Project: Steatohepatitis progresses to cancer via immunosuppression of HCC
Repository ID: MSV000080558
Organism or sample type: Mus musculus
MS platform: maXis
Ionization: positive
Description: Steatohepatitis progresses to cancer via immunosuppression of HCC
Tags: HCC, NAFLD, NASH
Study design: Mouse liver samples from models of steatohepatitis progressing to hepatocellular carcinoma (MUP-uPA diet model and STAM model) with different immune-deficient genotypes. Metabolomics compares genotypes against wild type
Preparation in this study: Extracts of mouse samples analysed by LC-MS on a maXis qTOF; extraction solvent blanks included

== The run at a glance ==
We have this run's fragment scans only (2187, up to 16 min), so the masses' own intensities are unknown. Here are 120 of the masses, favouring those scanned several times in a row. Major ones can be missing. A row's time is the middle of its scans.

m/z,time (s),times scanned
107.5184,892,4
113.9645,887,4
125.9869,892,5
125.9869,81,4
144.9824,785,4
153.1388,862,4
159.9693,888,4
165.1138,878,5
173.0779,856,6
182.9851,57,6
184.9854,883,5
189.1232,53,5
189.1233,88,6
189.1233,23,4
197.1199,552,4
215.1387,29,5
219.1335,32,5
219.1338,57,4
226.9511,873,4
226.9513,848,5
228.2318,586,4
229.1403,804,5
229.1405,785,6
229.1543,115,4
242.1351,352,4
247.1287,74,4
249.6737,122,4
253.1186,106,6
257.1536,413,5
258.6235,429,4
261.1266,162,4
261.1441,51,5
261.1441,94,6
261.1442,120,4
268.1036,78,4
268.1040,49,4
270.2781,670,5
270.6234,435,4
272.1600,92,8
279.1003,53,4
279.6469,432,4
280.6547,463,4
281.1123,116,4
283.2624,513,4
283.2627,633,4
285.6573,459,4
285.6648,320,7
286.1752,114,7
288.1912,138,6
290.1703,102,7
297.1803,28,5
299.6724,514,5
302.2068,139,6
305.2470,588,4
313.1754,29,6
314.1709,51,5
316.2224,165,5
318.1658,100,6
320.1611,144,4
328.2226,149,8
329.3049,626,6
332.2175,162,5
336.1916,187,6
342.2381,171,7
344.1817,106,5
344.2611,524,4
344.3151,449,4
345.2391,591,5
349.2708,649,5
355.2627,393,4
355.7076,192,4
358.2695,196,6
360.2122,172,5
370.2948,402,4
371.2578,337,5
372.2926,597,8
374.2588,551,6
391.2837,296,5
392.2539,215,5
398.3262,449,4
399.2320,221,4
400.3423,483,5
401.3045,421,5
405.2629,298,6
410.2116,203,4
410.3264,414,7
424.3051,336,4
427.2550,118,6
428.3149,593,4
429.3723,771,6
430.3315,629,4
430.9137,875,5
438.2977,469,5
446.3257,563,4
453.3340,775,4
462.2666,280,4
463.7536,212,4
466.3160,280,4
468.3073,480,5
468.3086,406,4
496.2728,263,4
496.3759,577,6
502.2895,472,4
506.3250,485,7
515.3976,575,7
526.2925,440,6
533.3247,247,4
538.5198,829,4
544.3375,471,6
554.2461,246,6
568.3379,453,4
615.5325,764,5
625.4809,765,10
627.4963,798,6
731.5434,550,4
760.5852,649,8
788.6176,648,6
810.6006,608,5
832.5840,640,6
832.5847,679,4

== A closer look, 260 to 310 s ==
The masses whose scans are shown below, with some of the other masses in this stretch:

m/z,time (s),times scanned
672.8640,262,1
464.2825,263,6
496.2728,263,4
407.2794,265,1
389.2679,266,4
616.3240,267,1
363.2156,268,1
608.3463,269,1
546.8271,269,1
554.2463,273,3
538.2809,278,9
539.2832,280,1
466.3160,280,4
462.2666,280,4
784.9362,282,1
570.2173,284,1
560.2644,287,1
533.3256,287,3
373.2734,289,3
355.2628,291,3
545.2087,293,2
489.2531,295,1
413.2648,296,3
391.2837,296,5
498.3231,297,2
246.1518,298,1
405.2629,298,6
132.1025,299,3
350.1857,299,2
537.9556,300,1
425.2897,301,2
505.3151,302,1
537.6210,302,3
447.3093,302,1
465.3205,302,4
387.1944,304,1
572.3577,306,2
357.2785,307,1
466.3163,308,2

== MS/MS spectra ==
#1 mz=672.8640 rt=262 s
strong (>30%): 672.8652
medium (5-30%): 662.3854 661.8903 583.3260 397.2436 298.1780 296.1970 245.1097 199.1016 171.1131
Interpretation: Low-mass fragments fit 171.1131 C8H15N2O2+. Formula: undetermined. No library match.

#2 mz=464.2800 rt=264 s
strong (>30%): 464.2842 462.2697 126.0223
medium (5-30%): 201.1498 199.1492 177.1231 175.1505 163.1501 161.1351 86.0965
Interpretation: Ion formula probably C26H42NO4S+. A better scan would help confirm this.

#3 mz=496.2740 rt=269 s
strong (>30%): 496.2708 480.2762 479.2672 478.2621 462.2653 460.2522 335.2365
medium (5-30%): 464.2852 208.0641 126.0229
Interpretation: Composition C26H42NO6S+; not identified further. Likely class: Steroids and steroid derivatives.
Peak assignments: m/z 126.0229 C2H8NO3S+ | m/z 208.0641 C7H14NO4S+ | m/z 335.2365 C24H31O+ | m/z 460.2522 C26H38NO4S+ (2 H2O lost) | m/z 478.2621 C26H40NO5S+ (H2O lost) | m/z 496.2708 C26H42NO6S+ precursor

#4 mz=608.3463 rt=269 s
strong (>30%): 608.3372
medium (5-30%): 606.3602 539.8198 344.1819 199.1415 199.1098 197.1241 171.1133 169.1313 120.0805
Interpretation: Low-mass fragments fit 120.0805 C8H10N+. Often a marker: 120.0805 (phenylalanine immonium); isomers are possible. Formula: undetermined. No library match.

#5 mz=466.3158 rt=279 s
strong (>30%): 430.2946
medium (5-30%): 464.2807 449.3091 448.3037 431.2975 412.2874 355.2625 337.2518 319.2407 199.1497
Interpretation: Composition C26H44NO6+; not identified further. A better scan would help confirm this.
Peak assignments: m/z 337.2518 C24H33O+ | m/z 355.2625 C24H35O2+ | m/z 430.2946 C26H40NO4+ (2 H2O lost)
Ranked candidates for C26H43NO6 [M+H]+: CC(CCC(=O)NCC(=O)O)C1CCC2C3(O)CCC4CC(O)CCC4(C)C3CC(O)C12C, p=6% | CC(CCC(=O)NCC(=O)O)C1CCC2C3CC(O)C4CC(O)CCC4(C)C3CC(O)C12C, p=4% | none of these, p=90%

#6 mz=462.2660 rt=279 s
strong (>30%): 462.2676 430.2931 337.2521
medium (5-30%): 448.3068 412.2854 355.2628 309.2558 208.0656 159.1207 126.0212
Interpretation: Composition C26H40NO4S+; not identified further. A better scan would help confirm this.

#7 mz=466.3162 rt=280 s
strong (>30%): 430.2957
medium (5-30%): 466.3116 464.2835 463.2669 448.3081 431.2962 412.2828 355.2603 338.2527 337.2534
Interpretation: Formula C26H43NO6, ion [M+H]+. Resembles glycohyocholic acid (CC(CCC(=O)NCC(=O)O)C1CCC2C3C(O)C(O)C4CC(O)CCC4(C)C3CCC12C) but not peak for peak; possibly an isomer. The spectrum does not separate it from glycocholic acid (CC(CCC(=O)NCC(=O)O)C1CCC2C3C(O)CC4CC(O)CCC4(C)C3CC(O)C12C).
Peak assignments: m/z 337.2534 C24H33O+ | m/z 338.2527 C16H36NO6+ | m/z 412.2828 C23H40O6+• | m/z 430.2957 C26H40NO4+ (2 H2O lost) | m/z 448.3081 C26H42NO5+ (H2O lost) | m/z 466.3116 C26H44NO6+ precursor

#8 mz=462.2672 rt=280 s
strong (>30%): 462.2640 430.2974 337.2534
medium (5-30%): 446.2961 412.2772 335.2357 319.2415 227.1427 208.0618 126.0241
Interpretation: Formula: undetermined. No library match.

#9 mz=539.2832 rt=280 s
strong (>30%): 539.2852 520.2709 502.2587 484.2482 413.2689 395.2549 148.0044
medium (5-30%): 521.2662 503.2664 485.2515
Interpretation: [M+Na]+ of C26H45NO7S; a weak lead is Taurocholic acid, CC(CCC(=O)NCCS(=O)(=O)O)C1CCC2C3C(O)CC4CC(O)CCC4(C)C3CC(O)C12C or something close to it. Likely class: Steroids and steroid derivatives. The selected precursor is its M+1 isotope peak.

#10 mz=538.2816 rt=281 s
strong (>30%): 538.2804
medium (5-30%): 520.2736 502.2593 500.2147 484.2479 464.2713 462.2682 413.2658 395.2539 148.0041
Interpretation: [M+Na]+ of C26H45NO7S; a weak lead is Taurocholic acid, CC(CCC(=O)NCCS(=O)(=O)O)C1CCC2C3C(O)CC4CC(O)CCC4(C)C3CC(O)C12C or something close to it.

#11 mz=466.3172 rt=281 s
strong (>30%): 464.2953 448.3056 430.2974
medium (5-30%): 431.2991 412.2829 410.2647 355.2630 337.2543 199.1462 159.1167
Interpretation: [M+H]+ of C26H43NO6; a weak lead is glycohyocholic acid, CC(CCC(=O)NCC(=O)O)C1CCC2C3C(O)C(O)C4CC(O)CCC4(C)C3CCC12C or something close to it. Likely class: Steroids and steroid derivatives.
Peak assignments: m/z 159.1167 C12H15+ | m/z 337.2543 C24H33O+ | m/z 355.2630 C24H35O2+ | m/z 410.2647 C23H38O6+• | m/z 412.2829 C23H40O6+• | m/z 430.2974 C26H40NO4+ (2 H2O lost) | m/z 448.3056 C26H42NO5+ (H2O lost)

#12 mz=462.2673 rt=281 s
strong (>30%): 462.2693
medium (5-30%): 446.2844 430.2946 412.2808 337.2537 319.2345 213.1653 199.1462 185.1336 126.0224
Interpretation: Composition C26H40NO4S+; not identified further. Possibly formed in the source.

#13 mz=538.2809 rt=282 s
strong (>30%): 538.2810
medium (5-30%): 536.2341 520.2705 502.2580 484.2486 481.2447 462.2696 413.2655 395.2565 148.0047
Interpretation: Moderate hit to Taurocholic acid, CC(CCC(=O)NCCS(=O)(=O)O)C1CCC2C3C(O)CC4CC(O)CCC4(C)C3CC(O)C12C; C26H45NO7S as [M+Na]+. The formula is firmer than the structure. The isomer CC(CCC(=O)NCCS(=O)(=O)O)C1C(O)CC2C3C(O)CC4CC(O)CCC4(C)C3CCC21C fits about as well. Belongs to Lipids and lipid-like molecules / Steroids and steroid derivatives.
Peak assignments: m/z 148.0047 C2H7NNaO3S+ | m/z 413.2655 C24H38NaO4+ | m/z 462.2696 C26H40NO4S+ | m/z 520.2705 C26H43NNaO6S+ (H2O lost) | m/z 538.2810 C26H45NNaO7S+ precursor

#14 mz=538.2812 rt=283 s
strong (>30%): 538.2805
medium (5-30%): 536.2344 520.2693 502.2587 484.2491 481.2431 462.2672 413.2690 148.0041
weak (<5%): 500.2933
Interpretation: Tentative: Taurocholic acid (C26H45NO7S, [M+Na]+), CC(CCC(=O)NCCS(=O)(=O)O)C1CCC2C3C(O)CC4CC(O)CCC4(C)C3CC(O)C12C, or a close isomer. Compound class: Steroids and steroid derivatives.
Peak assignments: m/z 148.0041 C2H7NNaO3S+ | m/z 413.2690 C21H42NaO4S+ | m/z 520.2693 C26H43NNaO6S+ (H2O lost) | m/z 538.2805 C26H45NNaO7S+ precursor

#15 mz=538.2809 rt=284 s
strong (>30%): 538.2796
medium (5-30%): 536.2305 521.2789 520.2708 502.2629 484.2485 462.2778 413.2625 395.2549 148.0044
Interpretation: [M+Na]+ of C26H45NO7S; a weak lead is Taurocholic acid, CC(CCC(=O)NCCS(=O)(=O)O)C1CCC2C3C(O)CC4CC(O)CCC4(C)C3CC(O)C12C or something close to it. Likely class: Steroids and steroid derivatives.
Peak assignments: m/z 148.0044 C2H7NNaO3S+ | m/z 462.2778 C25H43NaO4S+• | m/z 520.2708 C26H43NNaO6S+ (H2O lost) | m/z 521.2789 C26H44NNaO6S+• | m/z 538.2796 C26H45NNaO7S+ precursor

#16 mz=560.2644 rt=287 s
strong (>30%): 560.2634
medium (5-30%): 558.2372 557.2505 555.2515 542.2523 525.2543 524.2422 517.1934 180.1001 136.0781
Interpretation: Losses from the precursor: 2 H2O to 524.2422. Formula: undetermined. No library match.

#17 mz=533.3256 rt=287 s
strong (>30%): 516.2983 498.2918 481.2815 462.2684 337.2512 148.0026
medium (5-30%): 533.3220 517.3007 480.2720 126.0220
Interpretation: [M+NH4]+ of C26H45NO7S; probably Taurocholic acid, CC(CCC(=O)NCCS(=O)(=O)O)C1CCC2C3C(O)CC4CC(O)CCC4(C)C3CC(O)C12C or a near isomer. Likely class: Steroids and steroid derivatives.
Peak assignments: m/z 126.0220 C2H8NO3S+ | m/z 337.2512 C16H37N2O3S+ | m/z 462.2684 C26H40NO4S+ | m/z 516.2983 C26H46NO7S+ (NH3 lost) | m/z 533.3220 C26H49N2O7S+ precursor
Ranked candidates for C26H45NO7S [M+NH4]+: Taurocholic acid, CC(CCC(=O)NCCS(=O)(=O)O)C1CCC2C3C(O)CC4CC(O)CCC4(C)C3CC(O)C12C, p=41% | CC(CCC(=O)NCCS(=O)(=O)O)C1CCC2C3(O)CCC4CC(O)CCC4(C)C3CC(O)C12C, p=9% | CC(CCC(=O)NCCS(=O)(=O)O)C1CCC2C3C(O)CC4CC(O)CCC4(C)C3(O)CCC12C, p=5% | CC1CC(O)CC2CC(O)C3C(CC(O)C4(C)C(C(C)CCC(=O)NCCS(=O)(=O)O)CCC34)C12, p=5% | CC(CCC(=O)NCCS(=O)(=O)O)C1C(O)CC2C3C(O)CC4CC(O)CCC4(C)C3CCC21C, p=4% | none of these, p=36%

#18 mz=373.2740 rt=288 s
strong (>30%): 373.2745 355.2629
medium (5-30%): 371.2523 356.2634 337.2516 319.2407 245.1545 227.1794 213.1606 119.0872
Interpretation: Composition C24H37O3+; not identified further. Likely class: Steroids and steroid derivatives.
Peak assignments: m/z 227.1794 C17H23+ | m/z 245.1545 C16H21O2+ | m/z 337.2516 C24H33O+ (2 H2O lost) | m/z 355.2629 C24H35O2+ (H2O lost) | m/z 373.2745 C24H37O3+ precursor

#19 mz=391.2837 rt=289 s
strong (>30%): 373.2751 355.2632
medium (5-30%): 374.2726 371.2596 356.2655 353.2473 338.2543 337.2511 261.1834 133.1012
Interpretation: Composition C24H39O4+; not identified further. A better scan would help confirm this.
Peak assignments: m/z 133.1012 C10H13+ | m/z 355.2632 C24H35O2+ (2 H2O lost) | m/z 373.2751 C24H37O3+ (H2O lost)
Ranked candidates: 3a,7k-chenodeoxy-cholic-acid, CC(CCC(=O)O)C1CCC2C3C(=O)CC4CC(O)CCC4(C)C3CCC12C as [M+H]+, p=9% | 7alpha-hydroxy-3-oxo-5beta-cholan-24-oate, CC(CCC(=O)O)C1CCC2C3C(O)CC4CC(=O)CCC4(C)C3CCC12C as [M+H]+, p=5% | 3beta-Hydroxy-11-oxo-5beta-cholan-24-oic Acid, CC(CCC(=O)O)C1CCC2C3CCC4CC(O)CCC4(C)C3C(=O)CC12C as [M+H]+, p=5% | 1,3,12-Trihydroxycholan-24-oic acid, CC(CCC(=O)O)C1CCC2C3CCC4CC(O)CC(O)C4(C)C3CC(O)C12C as [M+H-H2O]+, p=3% | 12alpha-hydroxy-3-oxo-5beta-cholan-24-oate, CC(CCC(=O)O)C1CCC2C3CCC4CC(=O)CCC4(C)C3CC(O)C12C as [M+H]+, p=3% | none of these, p=75%

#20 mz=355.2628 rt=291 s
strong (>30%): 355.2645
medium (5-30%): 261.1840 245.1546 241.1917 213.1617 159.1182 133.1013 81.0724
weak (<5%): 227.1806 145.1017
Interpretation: Composition C24H35O2+; not identified further.

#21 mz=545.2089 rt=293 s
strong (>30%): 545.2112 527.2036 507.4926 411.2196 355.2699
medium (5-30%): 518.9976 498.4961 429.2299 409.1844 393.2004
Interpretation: Formula: undetermined. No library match.

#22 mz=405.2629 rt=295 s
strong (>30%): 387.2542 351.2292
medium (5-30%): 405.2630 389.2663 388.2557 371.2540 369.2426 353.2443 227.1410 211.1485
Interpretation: Ion C24H37O5+, likely [M+H]+ of C24H36O5; structure open. A better scan would help confirm this.
Peak assignments: m/z 211.1485 C16H19+ | m/z 369.2426 C24H33O3+ (2 H2O lost) | m/z 387.2542 C24H35O4+ (H2O lost) | m/z 405.2630 C24H37O5+ precursor
Ranked candidates for C24H36O5 [M+H]+: 2beta,3beta-Dihydroxy-6-oxo-5alpha-chol-7-en-24-oic acid, CC(CCC(=O)O)C1CCC2C3=CC(=O)C4CC(O)C(O)CC4(C)C3CCC21C, p=13% | 3alpha,11-Dihydroxy-12-oxo-5beta-chol-9(11)-en-24-oic Acid, CC(CCC(=O)O)C1CCC2C3CCC4CC(O)CCC4(C)C3=C(O)C(=O)C12C, p=8% | 3alpha-Hydroxy-1,7-dioxo-5beta-cholan-24-oic Acid, CC(CCC(=O)O)C1CCC2C3C(=O)CC4CC(O)CC(=O)C4(C)C3CCC12C, p=6% | 3a-7,12-diketo-cholanic-acid, CC(CCC(=O)O)C1CCC2C3C(=O)CC4CC(O)CCC4(C)C3CC(=O)C12C, p=3% | none of these, p=70%

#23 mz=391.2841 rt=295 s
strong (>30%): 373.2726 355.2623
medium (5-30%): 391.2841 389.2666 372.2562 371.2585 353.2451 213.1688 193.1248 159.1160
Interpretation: Composition C24H39O4+; not identified further. A better scan would help confirm this.
Peak assignments: m/z 159.1160 C12H15+ | m/z 355.2623 C24H35O2+ (2 H2O lost) | m/z 373.2726 C24H37O3+ (H2O lost) | m/z 391.2841 C24H39O4+ precursor

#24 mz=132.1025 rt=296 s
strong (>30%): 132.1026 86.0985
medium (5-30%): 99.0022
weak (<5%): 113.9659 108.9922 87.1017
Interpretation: Ion formula probably C6H14NO2+. A better scan would help confirm this.

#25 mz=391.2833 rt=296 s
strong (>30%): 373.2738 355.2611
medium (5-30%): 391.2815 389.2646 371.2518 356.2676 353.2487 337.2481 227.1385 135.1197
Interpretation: Composition C24H39O4+; not identified further. A better scan would help confirm this.

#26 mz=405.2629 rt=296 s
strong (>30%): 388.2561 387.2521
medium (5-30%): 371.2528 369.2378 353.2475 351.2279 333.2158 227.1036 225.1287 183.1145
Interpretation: Ion C24H37O5+, likely [M+H]+ of C24H36O5; structure open.

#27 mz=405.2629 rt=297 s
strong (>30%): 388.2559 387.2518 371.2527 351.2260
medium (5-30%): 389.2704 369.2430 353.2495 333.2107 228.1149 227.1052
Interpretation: Ion C24H37O5+, likely [M+H]+ of C24H36O5; structure open.

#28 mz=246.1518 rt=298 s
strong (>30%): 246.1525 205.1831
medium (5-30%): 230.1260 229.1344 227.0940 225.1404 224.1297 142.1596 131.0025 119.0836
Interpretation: Ion formula probably C12H24NO2S+. A better scan would help confirm this.

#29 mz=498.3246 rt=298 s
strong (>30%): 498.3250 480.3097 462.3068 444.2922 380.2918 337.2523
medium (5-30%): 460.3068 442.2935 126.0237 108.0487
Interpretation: Ion C27H48NO5S+, likely [M+H]+ of C27H47NO5S; structure open.

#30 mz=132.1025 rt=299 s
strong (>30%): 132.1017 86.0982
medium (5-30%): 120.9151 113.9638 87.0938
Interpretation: Ion formula probably C6H14NO2+. A better scan would help confirm this.

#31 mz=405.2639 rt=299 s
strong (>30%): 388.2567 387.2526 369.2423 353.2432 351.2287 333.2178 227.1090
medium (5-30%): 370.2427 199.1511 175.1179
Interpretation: Ion C24H37O5+, likely [M+H]+ of C24H36O5; structure open. Much of the strong signal is not assigned to this ion.

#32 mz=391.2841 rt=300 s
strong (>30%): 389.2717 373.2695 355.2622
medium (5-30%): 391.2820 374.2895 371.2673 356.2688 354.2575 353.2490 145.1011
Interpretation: Composition C24H39O4+; not identified further.

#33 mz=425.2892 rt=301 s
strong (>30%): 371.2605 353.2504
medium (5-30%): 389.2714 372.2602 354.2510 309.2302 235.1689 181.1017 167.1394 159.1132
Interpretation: Composition C24H41O6+; not identified further.

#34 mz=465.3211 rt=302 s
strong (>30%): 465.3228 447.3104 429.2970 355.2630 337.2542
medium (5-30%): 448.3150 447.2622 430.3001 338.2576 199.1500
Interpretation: Ion C27H45O6+, likely [M+H]+ of C27H44O6; structure open. Likely class: Steroids and steroid derivatives.
Peak assignments: m/z 337.2542 C24H33O+ | m/z 355.2630 C24H35O2+ | m/z 447.3104 C27H43O5+ (H2O lost) | m/z 465.3228 C27H45O6+ precursor
Ranked candidates for C27H44O6 [M+H]+: CC(CCC(=O)OCC(O)CO)C1CCC2C3C(=O)CC4CC(O)CCC4(C)C3CCC12C (in silico), p=11% | none of these, p=89%

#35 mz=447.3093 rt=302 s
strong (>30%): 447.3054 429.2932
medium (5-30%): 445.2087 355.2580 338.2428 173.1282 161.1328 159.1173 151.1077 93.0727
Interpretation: Elutes with scan 34, and together they fit one molecule, C27H44O6, as [M+H]+ there and [M+H-H2O]+ here. Going by this scan only: Low-mass fragments fit 161.1328 C12H17+, 159.1173 C12H15+, 151.1077 C5H15N2O3+. Formula: undetermined. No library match.

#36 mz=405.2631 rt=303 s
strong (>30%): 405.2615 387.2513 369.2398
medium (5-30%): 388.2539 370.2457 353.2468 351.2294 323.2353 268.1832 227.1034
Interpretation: Ion C24H37O5+, likely [M+H]+ of C24H36O5; structure open.

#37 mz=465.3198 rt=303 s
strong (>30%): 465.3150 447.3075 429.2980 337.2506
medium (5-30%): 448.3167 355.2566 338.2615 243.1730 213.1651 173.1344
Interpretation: Losses from the precursor: 2 H2O to 429.2980. Formula: undetermined. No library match.

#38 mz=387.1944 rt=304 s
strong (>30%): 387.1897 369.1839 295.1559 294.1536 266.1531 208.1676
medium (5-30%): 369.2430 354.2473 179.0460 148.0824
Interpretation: Losses from the precursor: H2O to 369.1839. Formula: undetermined. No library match.

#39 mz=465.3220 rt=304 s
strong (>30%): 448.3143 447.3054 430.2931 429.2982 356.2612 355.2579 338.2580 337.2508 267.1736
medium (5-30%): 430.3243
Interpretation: Composition C27H45O6+; not identified further. A better scan would help confirm this.

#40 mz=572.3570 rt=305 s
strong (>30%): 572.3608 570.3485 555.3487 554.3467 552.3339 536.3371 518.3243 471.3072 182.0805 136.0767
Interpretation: [M+H]+ of C33H49NO7; a weak lead is Tyr-CA, CC(CCC(=O)NC(Cc1ccc(O)cc1)C(=O)O)C1CCC2C3C(O)CC4CC(O)CCC4(C)C3CC(O)C12C or something close to it.
Peak assignments: m/z 136.0767 C8H10NO+ | m/z 182.0805 C9H12NO3+ | m/z 536.3371 C33H46NO5+ (2 H2O lost) | m/z 554.3467 C33H48NO6+ (H2O lost) | m/z 572.3608 C33H50NO7+ precursor
Ranked candidates for C33H49NO7 [M+H]+: Tyr-CA, CC(CCC(=O)NC(Cc1ccc(O)cc1)C(=O)O)C1CCC2C3C(O)CC4CC(O)CCC4(C)C3CC(O)C12C, p=10% | none of these, p=90%

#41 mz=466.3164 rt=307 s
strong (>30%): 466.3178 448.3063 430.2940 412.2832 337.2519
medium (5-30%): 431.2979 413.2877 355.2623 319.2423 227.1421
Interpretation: C26H43NO6, seen as [M+H]+. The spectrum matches glycocholic acid, CC(CCC(=O)NCC(=O)O)C1CCC2C3C(O)CC4CC(O)CCC4(C)C3CC(O)C12C (MSI level 2). Regioisomers cannot be ruled out by MS2. (Lipids and lipid-like molecules / Steroids and steroid derivatives).
Peak assignments: m/z 319.2423 C24H31+ | m/z 337.2519 C24H33O+ | m/z 412.2832 C26H38NO3+ (3 H2O lost) | m/z 430.2940 C26H40NO4+ (2 H2O lost) | m/z 448.3063 C26H42NO5+ (H2O lost) | m/z 466.3178 C26H44NO6+ precursor

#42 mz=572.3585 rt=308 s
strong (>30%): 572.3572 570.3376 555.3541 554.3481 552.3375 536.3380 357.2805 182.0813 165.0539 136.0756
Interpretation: Composition C33H50NO7+; not identified further.
Peak assignments: m/z 136.0756 C8H10NO+ | m/z 165.0539 C9H9O3+ | m/z 182.0813 C9H12NO3+ | m/z 357.2805 C24H37O2+ | m/z 536.3380 C33H46NO5+ (2 H2O lost) | m/z 554.3481 C33H48NO6+ (H2O lost) | m/z 572.3572 C33H50NO7+ precursor

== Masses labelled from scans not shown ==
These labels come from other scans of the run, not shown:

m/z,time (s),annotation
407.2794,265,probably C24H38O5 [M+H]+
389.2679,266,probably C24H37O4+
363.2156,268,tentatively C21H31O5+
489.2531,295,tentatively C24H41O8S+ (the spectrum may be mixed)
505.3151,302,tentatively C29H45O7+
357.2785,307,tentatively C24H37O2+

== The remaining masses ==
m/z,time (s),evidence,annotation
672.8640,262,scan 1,unassigned
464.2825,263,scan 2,tentatively C26H42NO4S+
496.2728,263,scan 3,C26H42NO6S+
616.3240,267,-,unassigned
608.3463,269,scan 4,unassigned
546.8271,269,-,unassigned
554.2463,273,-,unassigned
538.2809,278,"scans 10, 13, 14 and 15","tentatively Taurocholic acid or an isomer, C26H45NO7S [M+Na]+"
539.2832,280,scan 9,perhaps an isotope peak of C26H45NNaO7S+
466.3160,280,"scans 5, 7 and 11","tentatively glycohyocholic acid or an isomer, C26H43NO6 [M+H]+"
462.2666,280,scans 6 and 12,probably C26H40NO4S+
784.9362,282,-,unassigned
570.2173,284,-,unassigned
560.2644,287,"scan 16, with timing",probably [M+2Na-H]+ of the molecule that gives 533.3256 (likely Taurocholic acid or an isomer)
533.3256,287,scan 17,"likely Taurocholic acid or an isomer, C26H45NO7S [M+NH4]+"
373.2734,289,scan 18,C24H37O3+
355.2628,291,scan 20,probably C24H35O2+
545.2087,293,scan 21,unassigned
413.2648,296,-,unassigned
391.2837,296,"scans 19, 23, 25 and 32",probably C24H39O4+
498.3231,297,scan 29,probably C27H47NO5S [M+H]+
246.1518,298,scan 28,tentatively C12H24NO2S+
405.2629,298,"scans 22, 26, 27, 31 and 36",probably C24H36O5 [M+H]+
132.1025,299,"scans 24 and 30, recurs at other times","tentatively C6H14NO2+ (perhaps background, or a peak's tail)"
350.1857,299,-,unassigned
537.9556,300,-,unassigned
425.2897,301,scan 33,probably C24H41O6+
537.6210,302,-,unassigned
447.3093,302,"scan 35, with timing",probably [M+H-H2O]+ of the molecule that gives 465.3205 (C27H44O6)
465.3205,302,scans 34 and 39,probably C27H44O6 [M+H]+
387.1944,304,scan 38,unassigned
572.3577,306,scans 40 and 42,"tentatively Tyr-CA or an isomer, C33H49NO7 [M+H]+"
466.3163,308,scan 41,"putatively glycocholic acid, C26H43NO6 [M+H]+"

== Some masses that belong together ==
- At 287 s, 2 masses probably come from one molecule, likely Taurocholic acid or an isomer (C26H45NO7S): 533.3256 [M+NH4]+ and 560.2644 [M+2Na-H]+.
- At 302 s, 2 masses probably come from one molecule, C27H44O6: 465.3205 [M+H]+ and 447.3093 [M+H-H2O]+.